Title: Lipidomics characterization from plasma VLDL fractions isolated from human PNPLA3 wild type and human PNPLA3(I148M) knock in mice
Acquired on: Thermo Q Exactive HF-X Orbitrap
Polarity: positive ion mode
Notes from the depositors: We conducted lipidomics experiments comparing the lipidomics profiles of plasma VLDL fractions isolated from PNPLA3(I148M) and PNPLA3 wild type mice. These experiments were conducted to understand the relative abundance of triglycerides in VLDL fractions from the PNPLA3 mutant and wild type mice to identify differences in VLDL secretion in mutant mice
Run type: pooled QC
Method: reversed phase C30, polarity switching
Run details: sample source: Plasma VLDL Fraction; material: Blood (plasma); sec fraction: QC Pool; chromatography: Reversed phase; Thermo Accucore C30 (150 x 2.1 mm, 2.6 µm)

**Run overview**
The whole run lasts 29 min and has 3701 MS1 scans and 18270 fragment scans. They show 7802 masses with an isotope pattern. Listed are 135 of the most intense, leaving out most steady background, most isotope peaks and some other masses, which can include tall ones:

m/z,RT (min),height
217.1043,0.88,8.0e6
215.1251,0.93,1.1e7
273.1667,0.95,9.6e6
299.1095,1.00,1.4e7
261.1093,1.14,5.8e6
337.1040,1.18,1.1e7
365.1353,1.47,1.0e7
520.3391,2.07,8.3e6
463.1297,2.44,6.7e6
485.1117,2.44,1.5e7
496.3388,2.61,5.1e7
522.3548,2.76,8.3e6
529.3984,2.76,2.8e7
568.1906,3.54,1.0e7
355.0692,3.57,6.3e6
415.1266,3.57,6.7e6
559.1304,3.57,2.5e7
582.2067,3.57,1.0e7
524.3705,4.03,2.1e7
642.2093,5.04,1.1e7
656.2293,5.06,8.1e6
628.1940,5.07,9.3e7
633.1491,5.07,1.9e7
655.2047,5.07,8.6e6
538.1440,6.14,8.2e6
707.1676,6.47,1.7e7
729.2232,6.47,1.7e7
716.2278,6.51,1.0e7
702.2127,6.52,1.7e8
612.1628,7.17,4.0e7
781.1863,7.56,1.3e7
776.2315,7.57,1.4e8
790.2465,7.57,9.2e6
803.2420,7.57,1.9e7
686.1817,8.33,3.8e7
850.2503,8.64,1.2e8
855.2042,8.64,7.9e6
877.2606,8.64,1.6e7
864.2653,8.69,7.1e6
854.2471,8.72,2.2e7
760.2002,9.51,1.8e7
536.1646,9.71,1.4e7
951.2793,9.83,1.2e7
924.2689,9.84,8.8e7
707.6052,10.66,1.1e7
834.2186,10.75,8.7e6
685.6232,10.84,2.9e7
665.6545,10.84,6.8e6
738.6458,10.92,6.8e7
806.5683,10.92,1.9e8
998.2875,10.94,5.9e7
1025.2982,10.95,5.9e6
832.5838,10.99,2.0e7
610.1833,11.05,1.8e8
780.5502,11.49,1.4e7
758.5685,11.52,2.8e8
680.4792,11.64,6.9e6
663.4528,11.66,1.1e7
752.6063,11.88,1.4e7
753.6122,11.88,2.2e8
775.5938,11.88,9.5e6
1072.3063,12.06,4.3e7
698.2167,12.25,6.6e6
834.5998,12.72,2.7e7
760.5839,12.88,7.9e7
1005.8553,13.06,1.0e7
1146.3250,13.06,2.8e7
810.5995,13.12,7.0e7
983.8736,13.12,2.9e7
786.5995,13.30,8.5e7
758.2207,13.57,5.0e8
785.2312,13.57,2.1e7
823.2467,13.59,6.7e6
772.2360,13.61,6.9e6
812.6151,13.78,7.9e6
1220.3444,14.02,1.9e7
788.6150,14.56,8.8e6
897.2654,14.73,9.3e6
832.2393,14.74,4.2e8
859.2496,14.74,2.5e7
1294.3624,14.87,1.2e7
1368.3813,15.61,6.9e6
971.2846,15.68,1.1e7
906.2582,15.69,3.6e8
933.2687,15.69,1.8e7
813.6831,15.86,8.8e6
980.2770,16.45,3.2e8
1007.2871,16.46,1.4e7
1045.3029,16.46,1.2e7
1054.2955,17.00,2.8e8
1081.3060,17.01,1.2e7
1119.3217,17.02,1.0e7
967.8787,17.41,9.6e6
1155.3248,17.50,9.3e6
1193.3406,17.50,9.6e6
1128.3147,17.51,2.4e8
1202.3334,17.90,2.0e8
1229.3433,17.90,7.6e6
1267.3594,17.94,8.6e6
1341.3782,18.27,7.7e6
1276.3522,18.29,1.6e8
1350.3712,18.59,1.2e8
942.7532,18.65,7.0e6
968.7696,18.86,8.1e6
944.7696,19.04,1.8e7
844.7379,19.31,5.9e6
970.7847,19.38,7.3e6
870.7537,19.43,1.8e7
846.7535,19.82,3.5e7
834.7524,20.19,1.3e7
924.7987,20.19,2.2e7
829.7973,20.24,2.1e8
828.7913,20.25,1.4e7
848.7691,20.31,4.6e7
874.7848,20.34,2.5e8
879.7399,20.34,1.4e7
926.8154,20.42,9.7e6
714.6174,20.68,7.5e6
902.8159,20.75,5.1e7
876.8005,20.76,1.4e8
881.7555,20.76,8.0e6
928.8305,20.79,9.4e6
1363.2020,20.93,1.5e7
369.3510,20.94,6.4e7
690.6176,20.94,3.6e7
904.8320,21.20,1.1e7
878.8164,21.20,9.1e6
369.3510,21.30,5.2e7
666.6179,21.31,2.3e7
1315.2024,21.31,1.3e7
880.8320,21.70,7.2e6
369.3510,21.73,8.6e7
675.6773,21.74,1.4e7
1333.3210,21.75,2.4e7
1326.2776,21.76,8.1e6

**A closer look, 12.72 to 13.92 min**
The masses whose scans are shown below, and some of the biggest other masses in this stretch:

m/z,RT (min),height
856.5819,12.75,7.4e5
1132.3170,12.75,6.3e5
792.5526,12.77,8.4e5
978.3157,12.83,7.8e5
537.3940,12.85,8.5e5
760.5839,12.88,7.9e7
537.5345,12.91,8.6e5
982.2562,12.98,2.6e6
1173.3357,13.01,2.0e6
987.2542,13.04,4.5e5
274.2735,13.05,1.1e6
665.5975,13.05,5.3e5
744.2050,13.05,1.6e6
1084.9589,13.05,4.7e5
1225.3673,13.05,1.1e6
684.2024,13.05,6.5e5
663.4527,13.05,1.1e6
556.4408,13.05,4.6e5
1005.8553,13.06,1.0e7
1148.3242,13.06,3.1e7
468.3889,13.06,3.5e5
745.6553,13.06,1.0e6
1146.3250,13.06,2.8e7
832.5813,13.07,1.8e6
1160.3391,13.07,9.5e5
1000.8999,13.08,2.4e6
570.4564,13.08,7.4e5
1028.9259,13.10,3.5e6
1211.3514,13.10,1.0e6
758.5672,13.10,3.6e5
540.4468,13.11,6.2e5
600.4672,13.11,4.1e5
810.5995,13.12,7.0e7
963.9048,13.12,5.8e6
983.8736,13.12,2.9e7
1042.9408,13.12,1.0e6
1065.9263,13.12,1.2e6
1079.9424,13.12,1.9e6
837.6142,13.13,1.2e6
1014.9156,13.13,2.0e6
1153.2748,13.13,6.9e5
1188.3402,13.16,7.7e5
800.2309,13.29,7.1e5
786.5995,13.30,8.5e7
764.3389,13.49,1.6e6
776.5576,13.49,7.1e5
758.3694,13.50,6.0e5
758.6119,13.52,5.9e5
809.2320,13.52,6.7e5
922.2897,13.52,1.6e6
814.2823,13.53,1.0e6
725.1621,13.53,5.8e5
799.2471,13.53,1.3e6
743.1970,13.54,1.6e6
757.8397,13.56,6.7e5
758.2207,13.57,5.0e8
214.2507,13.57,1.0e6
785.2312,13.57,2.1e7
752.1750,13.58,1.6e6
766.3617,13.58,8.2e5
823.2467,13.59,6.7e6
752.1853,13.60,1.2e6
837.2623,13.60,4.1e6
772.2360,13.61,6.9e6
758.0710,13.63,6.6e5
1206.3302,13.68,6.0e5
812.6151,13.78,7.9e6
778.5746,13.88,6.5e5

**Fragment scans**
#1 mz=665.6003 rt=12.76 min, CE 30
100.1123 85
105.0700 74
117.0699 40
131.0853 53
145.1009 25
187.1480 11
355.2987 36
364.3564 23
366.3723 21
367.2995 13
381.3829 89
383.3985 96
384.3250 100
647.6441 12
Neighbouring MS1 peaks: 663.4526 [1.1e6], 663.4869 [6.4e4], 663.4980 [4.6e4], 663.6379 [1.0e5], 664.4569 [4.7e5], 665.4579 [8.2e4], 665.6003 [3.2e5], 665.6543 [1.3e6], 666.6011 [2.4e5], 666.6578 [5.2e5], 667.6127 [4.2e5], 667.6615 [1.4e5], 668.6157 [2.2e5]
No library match. No confident formula. By mass alone: 145.1009 C11H13+, 131.0853 C10H11+, 117.0699 C9H9+, 105.0700 C8H9+, 100.1123 C6H14N+. The spectrum may be mixed.

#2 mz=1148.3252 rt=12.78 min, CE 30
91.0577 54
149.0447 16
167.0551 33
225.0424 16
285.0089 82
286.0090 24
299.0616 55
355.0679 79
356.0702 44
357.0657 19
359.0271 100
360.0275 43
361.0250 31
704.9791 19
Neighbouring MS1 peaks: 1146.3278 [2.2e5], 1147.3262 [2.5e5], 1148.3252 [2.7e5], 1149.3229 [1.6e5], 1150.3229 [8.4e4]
Likely siloxane background ion.

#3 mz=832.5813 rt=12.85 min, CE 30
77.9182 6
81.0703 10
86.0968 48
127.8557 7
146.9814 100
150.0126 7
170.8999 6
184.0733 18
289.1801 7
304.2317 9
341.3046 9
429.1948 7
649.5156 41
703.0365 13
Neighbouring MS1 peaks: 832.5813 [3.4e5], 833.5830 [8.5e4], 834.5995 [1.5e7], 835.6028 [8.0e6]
Likely the lipid PC 38:4 (C46H84NO8P, [M+Na]+). Another ion of the same compound would help confirm this.
Peak assignments: 81.0703 C6H9+; 86.0968 C5H12N+; 146.9814 C2H5NaO4P+; 289.1801 C18H25O3+; 341.3046 C21H41O3+

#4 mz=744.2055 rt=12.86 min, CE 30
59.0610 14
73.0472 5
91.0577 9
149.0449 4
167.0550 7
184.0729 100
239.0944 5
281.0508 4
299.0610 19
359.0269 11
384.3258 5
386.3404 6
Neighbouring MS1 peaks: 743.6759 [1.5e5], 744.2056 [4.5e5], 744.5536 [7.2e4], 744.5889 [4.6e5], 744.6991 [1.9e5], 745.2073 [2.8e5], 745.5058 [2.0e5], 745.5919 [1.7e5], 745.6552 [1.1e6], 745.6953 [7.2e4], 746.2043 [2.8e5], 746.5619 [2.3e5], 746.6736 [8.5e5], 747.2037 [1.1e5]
Likely siloxane background ion. The spectrum may be mixed.

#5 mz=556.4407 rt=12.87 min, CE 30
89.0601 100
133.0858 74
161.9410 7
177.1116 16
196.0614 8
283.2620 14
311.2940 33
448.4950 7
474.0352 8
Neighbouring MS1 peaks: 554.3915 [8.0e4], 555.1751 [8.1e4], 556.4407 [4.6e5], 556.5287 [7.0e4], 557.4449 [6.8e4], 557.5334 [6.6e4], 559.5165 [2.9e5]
[M+NH4]+ of C28H58O9; a weak lead is Octaethylene glycol monododecyl ether, CCCCCCCCCCCCOCCOCCOCCOCCOCCOCCOCCOCCO or something close to it. Likely class: Organooxygen compounds.
Peak assignments: 89.0601 C4H9O2+; 133.0858 C6H13O3+; 177.1116 C8H17O4+
Possible structures for C28H58O9 [M+NH4]+ (probability): Octaethylene glycol monododecyl ether, CCCCCCCCCCCCOCCOCCOCCOCCOCCOCCOCCOCCO 0.43; not listed 0.57

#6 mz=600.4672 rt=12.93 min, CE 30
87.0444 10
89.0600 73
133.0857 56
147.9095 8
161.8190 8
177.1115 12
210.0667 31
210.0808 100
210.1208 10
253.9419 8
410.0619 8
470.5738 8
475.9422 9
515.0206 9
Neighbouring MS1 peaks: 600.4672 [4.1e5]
The ion is C30H66NO10+. Likely class: Organooxygen compounds.
Peak assignments: 87.0444 C4H7O2+; 89.0600 C4H9O2+; 133.0857 C6H13O3+; 177.1115 C8H17O4+

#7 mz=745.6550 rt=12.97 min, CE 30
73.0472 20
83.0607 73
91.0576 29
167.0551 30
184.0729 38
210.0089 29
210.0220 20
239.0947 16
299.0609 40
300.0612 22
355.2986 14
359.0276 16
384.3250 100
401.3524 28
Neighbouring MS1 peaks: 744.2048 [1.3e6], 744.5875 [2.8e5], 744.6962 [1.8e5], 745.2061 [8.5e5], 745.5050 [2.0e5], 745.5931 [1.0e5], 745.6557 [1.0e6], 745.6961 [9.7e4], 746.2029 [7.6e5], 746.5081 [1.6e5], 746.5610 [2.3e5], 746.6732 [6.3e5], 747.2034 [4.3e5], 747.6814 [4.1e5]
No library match. No confident formula. By mass alone: 83.0607 C4H7N2+. The spectrum may be mixed.

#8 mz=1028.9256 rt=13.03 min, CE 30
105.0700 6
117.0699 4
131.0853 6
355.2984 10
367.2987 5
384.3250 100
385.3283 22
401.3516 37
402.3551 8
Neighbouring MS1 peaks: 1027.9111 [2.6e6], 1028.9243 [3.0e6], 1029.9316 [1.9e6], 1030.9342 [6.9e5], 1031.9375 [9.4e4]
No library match. No confident formula. By mass alone: 131.0853 C10H11+, 105.0700 C8H9+.

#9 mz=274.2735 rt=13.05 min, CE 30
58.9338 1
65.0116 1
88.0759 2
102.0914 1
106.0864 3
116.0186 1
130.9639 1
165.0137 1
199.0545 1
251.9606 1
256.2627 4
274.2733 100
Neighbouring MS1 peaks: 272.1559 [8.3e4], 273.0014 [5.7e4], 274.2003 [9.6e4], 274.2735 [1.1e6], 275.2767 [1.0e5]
The ion is C16H36NO2+.

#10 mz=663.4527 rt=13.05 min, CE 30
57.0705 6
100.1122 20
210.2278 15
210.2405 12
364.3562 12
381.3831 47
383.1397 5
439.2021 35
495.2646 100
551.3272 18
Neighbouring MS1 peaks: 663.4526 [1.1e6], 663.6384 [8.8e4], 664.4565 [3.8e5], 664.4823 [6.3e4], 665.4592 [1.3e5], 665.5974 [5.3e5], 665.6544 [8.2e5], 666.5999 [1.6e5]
Likely formula C42H63O4P ([M+H]+, ion C42H64O4P+).

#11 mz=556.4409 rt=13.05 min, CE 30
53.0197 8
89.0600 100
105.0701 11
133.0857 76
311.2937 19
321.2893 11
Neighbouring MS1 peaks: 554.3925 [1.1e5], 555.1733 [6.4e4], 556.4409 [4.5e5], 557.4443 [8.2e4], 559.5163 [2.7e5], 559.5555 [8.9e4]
Likely formula C28H58O9 ([M+NH4]+, ion C28H62NO9+).
Peak assignments: 89.0600 C4H9O2+; 105.0701 C8H9+; 133.0857 C6H13O3+
Possible structures for C28H58O9 [M+NH4]+ (probability): Octaethylene glycol monododecyl ether, CCCCCCCCCCCCOCCOCCOCCOCCOCCOCCOCCOCCO 0.46; CCCCCCOCCOCCOCCOCCOCCOCCOCCOCCOCCCCCC 0.13; CCCCCCCOCCOCCOCCOCCOCCOCCOCCOCCOCCCCC 0.08; not listed 0.33

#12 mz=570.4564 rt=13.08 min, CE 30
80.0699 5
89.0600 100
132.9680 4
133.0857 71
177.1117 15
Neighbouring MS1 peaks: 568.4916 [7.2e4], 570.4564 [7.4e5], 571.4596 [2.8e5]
Likely formula C29H60O9 ([M+NH4]+, ion C29H64NO9+). Likely class: Organooxygen compounds.
Peak assignments: 89.0600 C4H9O2+; 133.0857 C6H13O3+; 177.1117 C8H17O4+
Possible structures for C29H60O9 [M+NH4]+ (probability): CCCCCCCCCCCC(C)OCCOCCOCCOCCOCCOCCOCCOCCO 0.26; CCCCCCCCCCCCCOCCOCCOCCOCCOCCOCCOCCOCCO 0.14; CCCCCCCCCCC(CC)OCCOCCOCCOCCOCCOCCOCCOCCO (in silico) 0.04; CCCCCCC(CCCCCC)OCCOCCOCCOCCOCCOCCOCCOCCO (in silico) 0.03; not listed 0.53

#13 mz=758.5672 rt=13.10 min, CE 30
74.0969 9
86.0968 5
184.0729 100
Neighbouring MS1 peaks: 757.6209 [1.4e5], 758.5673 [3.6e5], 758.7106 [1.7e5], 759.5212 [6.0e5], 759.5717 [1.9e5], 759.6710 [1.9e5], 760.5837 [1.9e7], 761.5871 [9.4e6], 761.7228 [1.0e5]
phosphatidylcholine; PC 34:2; C42H80NO8P; [M+H]+. Sum composition; the individual chains are not resolved.
Peak assignments: 74.0969 C4H12N+; 86.0968 C5H12N+; 184.0729 C5H15NO4P+

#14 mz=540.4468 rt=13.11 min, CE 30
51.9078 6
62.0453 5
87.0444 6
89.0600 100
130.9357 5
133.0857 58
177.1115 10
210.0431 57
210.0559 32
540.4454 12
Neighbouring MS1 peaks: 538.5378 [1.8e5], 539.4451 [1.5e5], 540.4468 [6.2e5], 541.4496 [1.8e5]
[M+NH4]+ of C28H58O8; a weak lead is CCCCCCCCCCCCCCOCCOCCOCCOCCOCCOCCOCCO or something close to it. Likely class: Organooxygen compounds.
Peak assignments: 87.0444 C4H7O2+; 540.4454 C28H62NO8+ (precursor)
Possible structures for C28H58O8 [M+NH4]+ (probability): CCCCCCCCCCCCCCOCCOCCOCCOCCOCCOCCOCCO 0.33; not listed 0.67

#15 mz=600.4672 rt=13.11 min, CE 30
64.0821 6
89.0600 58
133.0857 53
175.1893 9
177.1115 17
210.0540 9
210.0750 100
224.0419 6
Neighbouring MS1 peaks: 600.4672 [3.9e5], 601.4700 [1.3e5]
The ion is C30H66NO10+. Likely class: Organooxygen compounds. This scan alone may not settle the call.
Peak assignments: 89.0600 C4H9O2+; 133.0857 C6H13O3+; 177.1115 C8H17O4+

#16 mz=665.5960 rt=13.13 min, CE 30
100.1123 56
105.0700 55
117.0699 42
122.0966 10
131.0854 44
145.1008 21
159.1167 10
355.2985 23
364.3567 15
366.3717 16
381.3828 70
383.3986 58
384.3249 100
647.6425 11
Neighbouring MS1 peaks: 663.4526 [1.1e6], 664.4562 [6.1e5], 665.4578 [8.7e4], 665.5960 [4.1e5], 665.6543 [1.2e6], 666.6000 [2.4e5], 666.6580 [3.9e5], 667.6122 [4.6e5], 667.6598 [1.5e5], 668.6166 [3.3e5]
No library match. No confident formula. By mass alone: 159.1167 C12H15+, 131.0854 C10H11+, 122.0966 C8H12N+, 117.0699 C9H9+, 105.0700 C8H9+, 100.1123 C6H14N+. The spectrum may be mixed.

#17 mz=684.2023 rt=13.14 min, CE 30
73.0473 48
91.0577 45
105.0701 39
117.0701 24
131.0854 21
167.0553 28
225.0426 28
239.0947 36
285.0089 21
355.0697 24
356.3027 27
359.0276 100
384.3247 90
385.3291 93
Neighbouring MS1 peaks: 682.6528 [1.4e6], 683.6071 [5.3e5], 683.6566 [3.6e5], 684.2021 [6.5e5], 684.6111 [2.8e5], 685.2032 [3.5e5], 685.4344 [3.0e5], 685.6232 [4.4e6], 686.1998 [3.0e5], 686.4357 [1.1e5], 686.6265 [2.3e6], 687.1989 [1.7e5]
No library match. No confident formula. By mass alone: 131.0854 C10H11+, 117.0701 C9H9+, 105.0701 C8H9+.

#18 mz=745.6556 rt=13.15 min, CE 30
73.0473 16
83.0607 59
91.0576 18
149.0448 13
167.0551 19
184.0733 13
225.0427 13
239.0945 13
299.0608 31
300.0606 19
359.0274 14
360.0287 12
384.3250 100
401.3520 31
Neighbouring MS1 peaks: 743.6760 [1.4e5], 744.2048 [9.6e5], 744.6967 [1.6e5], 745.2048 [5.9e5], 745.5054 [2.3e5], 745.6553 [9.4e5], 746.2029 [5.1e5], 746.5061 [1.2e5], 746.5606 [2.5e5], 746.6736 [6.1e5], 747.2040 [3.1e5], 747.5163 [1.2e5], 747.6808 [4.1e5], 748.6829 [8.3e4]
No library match. No confident formula. By mass alone: 149.0448 C5H9O5+, 83.0607 C4H7N2+.

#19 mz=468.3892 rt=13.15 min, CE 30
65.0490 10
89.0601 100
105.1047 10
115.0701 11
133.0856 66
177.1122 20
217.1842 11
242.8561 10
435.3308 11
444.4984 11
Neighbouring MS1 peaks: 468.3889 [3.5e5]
Best ion formula, uncertain: C24H54NO7+. The call may need more than this one scan.
Possible structures for C24H50O7 [M+NH4]+ (probability): CCCCCCCCCCOCC(C)OCC(C)OCCOCCOCCOCCO (in silico) 0.11; not listed 0.89

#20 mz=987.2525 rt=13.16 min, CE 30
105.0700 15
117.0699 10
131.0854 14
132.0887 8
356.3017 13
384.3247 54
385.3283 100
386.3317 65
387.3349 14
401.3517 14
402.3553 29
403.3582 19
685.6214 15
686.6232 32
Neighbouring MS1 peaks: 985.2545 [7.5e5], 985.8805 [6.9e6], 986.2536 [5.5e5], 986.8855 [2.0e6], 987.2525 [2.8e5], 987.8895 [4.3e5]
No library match. No confident formula. By mass alone: 131.0854 C10H11+, 117.0699 C9H9+, 105.0700 C8H9+. The spectrum may be mixed.

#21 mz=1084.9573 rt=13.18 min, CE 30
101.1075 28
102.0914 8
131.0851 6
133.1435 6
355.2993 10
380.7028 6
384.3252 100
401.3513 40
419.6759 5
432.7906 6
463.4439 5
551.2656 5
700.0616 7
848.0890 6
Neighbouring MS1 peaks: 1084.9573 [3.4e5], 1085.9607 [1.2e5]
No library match. No confident formula. By mass alone: 102.0914 C5H12NO+, 101.1075 C5H13N2+.

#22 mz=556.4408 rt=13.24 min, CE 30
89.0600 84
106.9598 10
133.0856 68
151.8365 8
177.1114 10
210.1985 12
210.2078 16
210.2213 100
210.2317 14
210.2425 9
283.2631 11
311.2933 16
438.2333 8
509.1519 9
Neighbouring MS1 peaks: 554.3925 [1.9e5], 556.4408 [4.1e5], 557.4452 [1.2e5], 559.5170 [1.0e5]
The ion is C28H62NO9+.
Peak assignments: 89.0600 C4H9O2+; 133.0856 C6H13O3+; 177.1114 C8H17O4+; 210.2213 C14H28N+; 283.2631 C18H35O2+

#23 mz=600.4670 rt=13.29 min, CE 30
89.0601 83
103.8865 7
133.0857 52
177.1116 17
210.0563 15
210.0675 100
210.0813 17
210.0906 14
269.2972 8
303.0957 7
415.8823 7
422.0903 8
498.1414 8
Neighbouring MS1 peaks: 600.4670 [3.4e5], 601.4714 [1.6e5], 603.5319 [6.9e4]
Best ion formula, uncertain: C30H66NO10+. The call may need more than this one scan.
Peak assignments: 89.0601 C4H9O2+; 133.0857 C6H13O3+; 177.1116 C8H17O4+

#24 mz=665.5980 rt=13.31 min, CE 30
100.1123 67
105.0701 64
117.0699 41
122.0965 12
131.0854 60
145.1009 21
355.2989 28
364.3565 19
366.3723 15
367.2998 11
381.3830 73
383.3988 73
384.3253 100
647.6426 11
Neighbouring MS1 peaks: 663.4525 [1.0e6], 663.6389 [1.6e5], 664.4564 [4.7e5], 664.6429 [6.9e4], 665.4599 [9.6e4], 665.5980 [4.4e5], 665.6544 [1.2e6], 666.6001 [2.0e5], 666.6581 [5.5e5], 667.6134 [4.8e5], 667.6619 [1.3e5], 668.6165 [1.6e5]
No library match. No confident formula. By mass alone: 145.1009 C11H13+, 131.0854 C10H11+, 122.0965 C8H12N+, 117.0699 C9H9+, 105.0701 C8H9+, 100.1123 C6H14N+. The spectrum may be mixed.

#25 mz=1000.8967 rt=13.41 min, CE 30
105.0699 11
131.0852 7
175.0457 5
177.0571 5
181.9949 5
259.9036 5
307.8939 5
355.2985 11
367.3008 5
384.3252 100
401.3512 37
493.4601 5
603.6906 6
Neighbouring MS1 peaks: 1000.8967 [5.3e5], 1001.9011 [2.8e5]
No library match. No confident formula. By mass alone: 131.0852 C10H11+, 105.0699 C8H9+.

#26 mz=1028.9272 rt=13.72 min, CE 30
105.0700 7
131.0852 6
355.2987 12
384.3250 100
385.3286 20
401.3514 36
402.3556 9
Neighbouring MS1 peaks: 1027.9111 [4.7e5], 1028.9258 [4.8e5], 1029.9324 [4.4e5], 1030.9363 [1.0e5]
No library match. No confident formula. By mass alone: 131.0852 C10H11+, 105.0700 C8H9+.

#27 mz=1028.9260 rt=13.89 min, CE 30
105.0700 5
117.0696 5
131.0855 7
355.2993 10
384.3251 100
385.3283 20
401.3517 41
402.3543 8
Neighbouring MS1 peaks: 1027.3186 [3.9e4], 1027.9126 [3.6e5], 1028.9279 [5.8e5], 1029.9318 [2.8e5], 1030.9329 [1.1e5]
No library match. No confident formula. By mass alone: 131.0855 C10H11+, 105.0700 C8H9+.

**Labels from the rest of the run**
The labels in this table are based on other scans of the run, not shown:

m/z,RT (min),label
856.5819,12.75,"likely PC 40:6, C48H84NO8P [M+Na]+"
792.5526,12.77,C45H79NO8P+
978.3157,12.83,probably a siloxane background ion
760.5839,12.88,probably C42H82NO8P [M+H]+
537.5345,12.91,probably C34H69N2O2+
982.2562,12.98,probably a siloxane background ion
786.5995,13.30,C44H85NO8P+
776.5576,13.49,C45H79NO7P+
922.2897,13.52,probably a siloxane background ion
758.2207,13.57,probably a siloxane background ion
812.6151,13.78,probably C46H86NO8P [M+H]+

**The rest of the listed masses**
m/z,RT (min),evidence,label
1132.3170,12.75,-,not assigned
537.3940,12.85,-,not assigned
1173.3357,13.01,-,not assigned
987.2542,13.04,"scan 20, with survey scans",probably an isotope peak of 985.2553
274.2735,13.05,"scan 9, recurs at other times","probably C16H36NO2+ (perhaps background, or a peak's tail)"
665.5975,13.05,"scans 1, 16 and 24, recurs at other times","not assigned (perhaps background, or a peak's tail)"
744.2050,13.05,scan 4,probably a siloxane background ion
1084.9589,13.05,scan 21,not assigned
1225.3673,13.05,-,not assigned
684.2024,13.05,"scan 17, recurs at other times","not assigned (perhaps background, or a peak's tail)"
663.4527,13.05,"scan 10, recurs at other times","probably C42H63O4P [M+H]+ (perhaps background, or a peak's tail)"
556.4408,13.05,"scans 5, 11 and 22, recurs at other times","tentatively Octaethylene glycol monododecyl ether or an isomer, C28H58O9 [M+NH4]+, usually a lab contaminant (perhaps background, or a peak's tail)"
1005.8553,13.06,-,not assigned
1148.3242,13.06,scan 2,probably a siloxane background ion
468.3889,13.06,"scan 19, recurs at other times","tentatively C24H54NO7+ (perhaps background, or a peak's tail)"
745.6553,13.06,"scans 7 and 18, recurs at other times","not assigned (perhaps background, or a peak's tail)"
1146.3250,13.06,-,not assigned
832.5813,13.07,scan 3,"likely PC 38:4, C46H84NO8P [M+Na]+"
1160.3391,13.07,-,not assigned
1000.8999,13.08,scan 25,not assigned
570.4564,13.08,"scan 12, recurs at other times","probably C29H60O9 [M+NH4]+ (perhaps background, or a peak's tail)"
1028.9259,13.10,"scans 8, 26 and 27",not assigned
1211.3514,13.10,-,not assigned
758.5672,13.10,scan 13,"PC 34:2, C42H80NO8P [M+H]+"
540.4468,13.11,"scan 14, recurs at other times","tentatively CCCCCCCCCCCCCCOCCOCCOCCOCCOCCOCCOCCO or an isomer, C28H58O8 [M+NH4]+, usually a lab contaminant (perhaps background, or a peak's tail)"
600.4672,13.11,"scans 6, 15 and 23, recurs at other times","C30H66NO10+ (perhaps background, or a peak's tail)"
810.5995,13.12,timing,probably [M+H]+ of the molecule that gives 832.5813 (likely PC 38:4)
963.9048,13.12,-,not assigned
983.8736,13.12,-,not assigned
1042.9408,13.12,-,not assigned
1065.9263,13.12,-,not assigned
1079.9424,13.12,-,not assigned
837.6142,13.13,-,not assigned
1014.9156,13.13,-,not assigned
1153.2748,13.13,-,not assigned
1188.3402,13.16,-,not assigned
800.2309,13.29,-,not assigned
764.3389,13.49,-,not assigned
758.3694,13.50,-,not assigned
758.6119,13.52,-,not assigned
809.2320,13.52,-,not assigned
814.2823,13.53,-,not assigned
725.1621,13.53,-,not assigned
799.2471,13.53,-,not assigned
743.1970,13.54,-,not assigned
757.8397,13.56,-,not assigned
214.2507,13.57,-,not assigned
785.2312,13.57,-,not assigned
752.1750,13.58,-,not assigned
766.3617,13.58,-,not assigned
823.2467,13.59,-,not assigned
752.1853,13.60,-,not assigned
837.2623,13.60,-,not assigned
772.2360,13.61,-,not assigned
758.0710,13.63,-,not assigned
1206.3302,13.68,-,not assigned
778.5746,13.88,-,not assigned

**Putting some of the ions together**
- At 13.07 min, 2 masses probably come from one molecule, likely PC 38:4 (C46H84NO8P): 832.5813 [M+Na]+ and 810.5995 [M+H]+.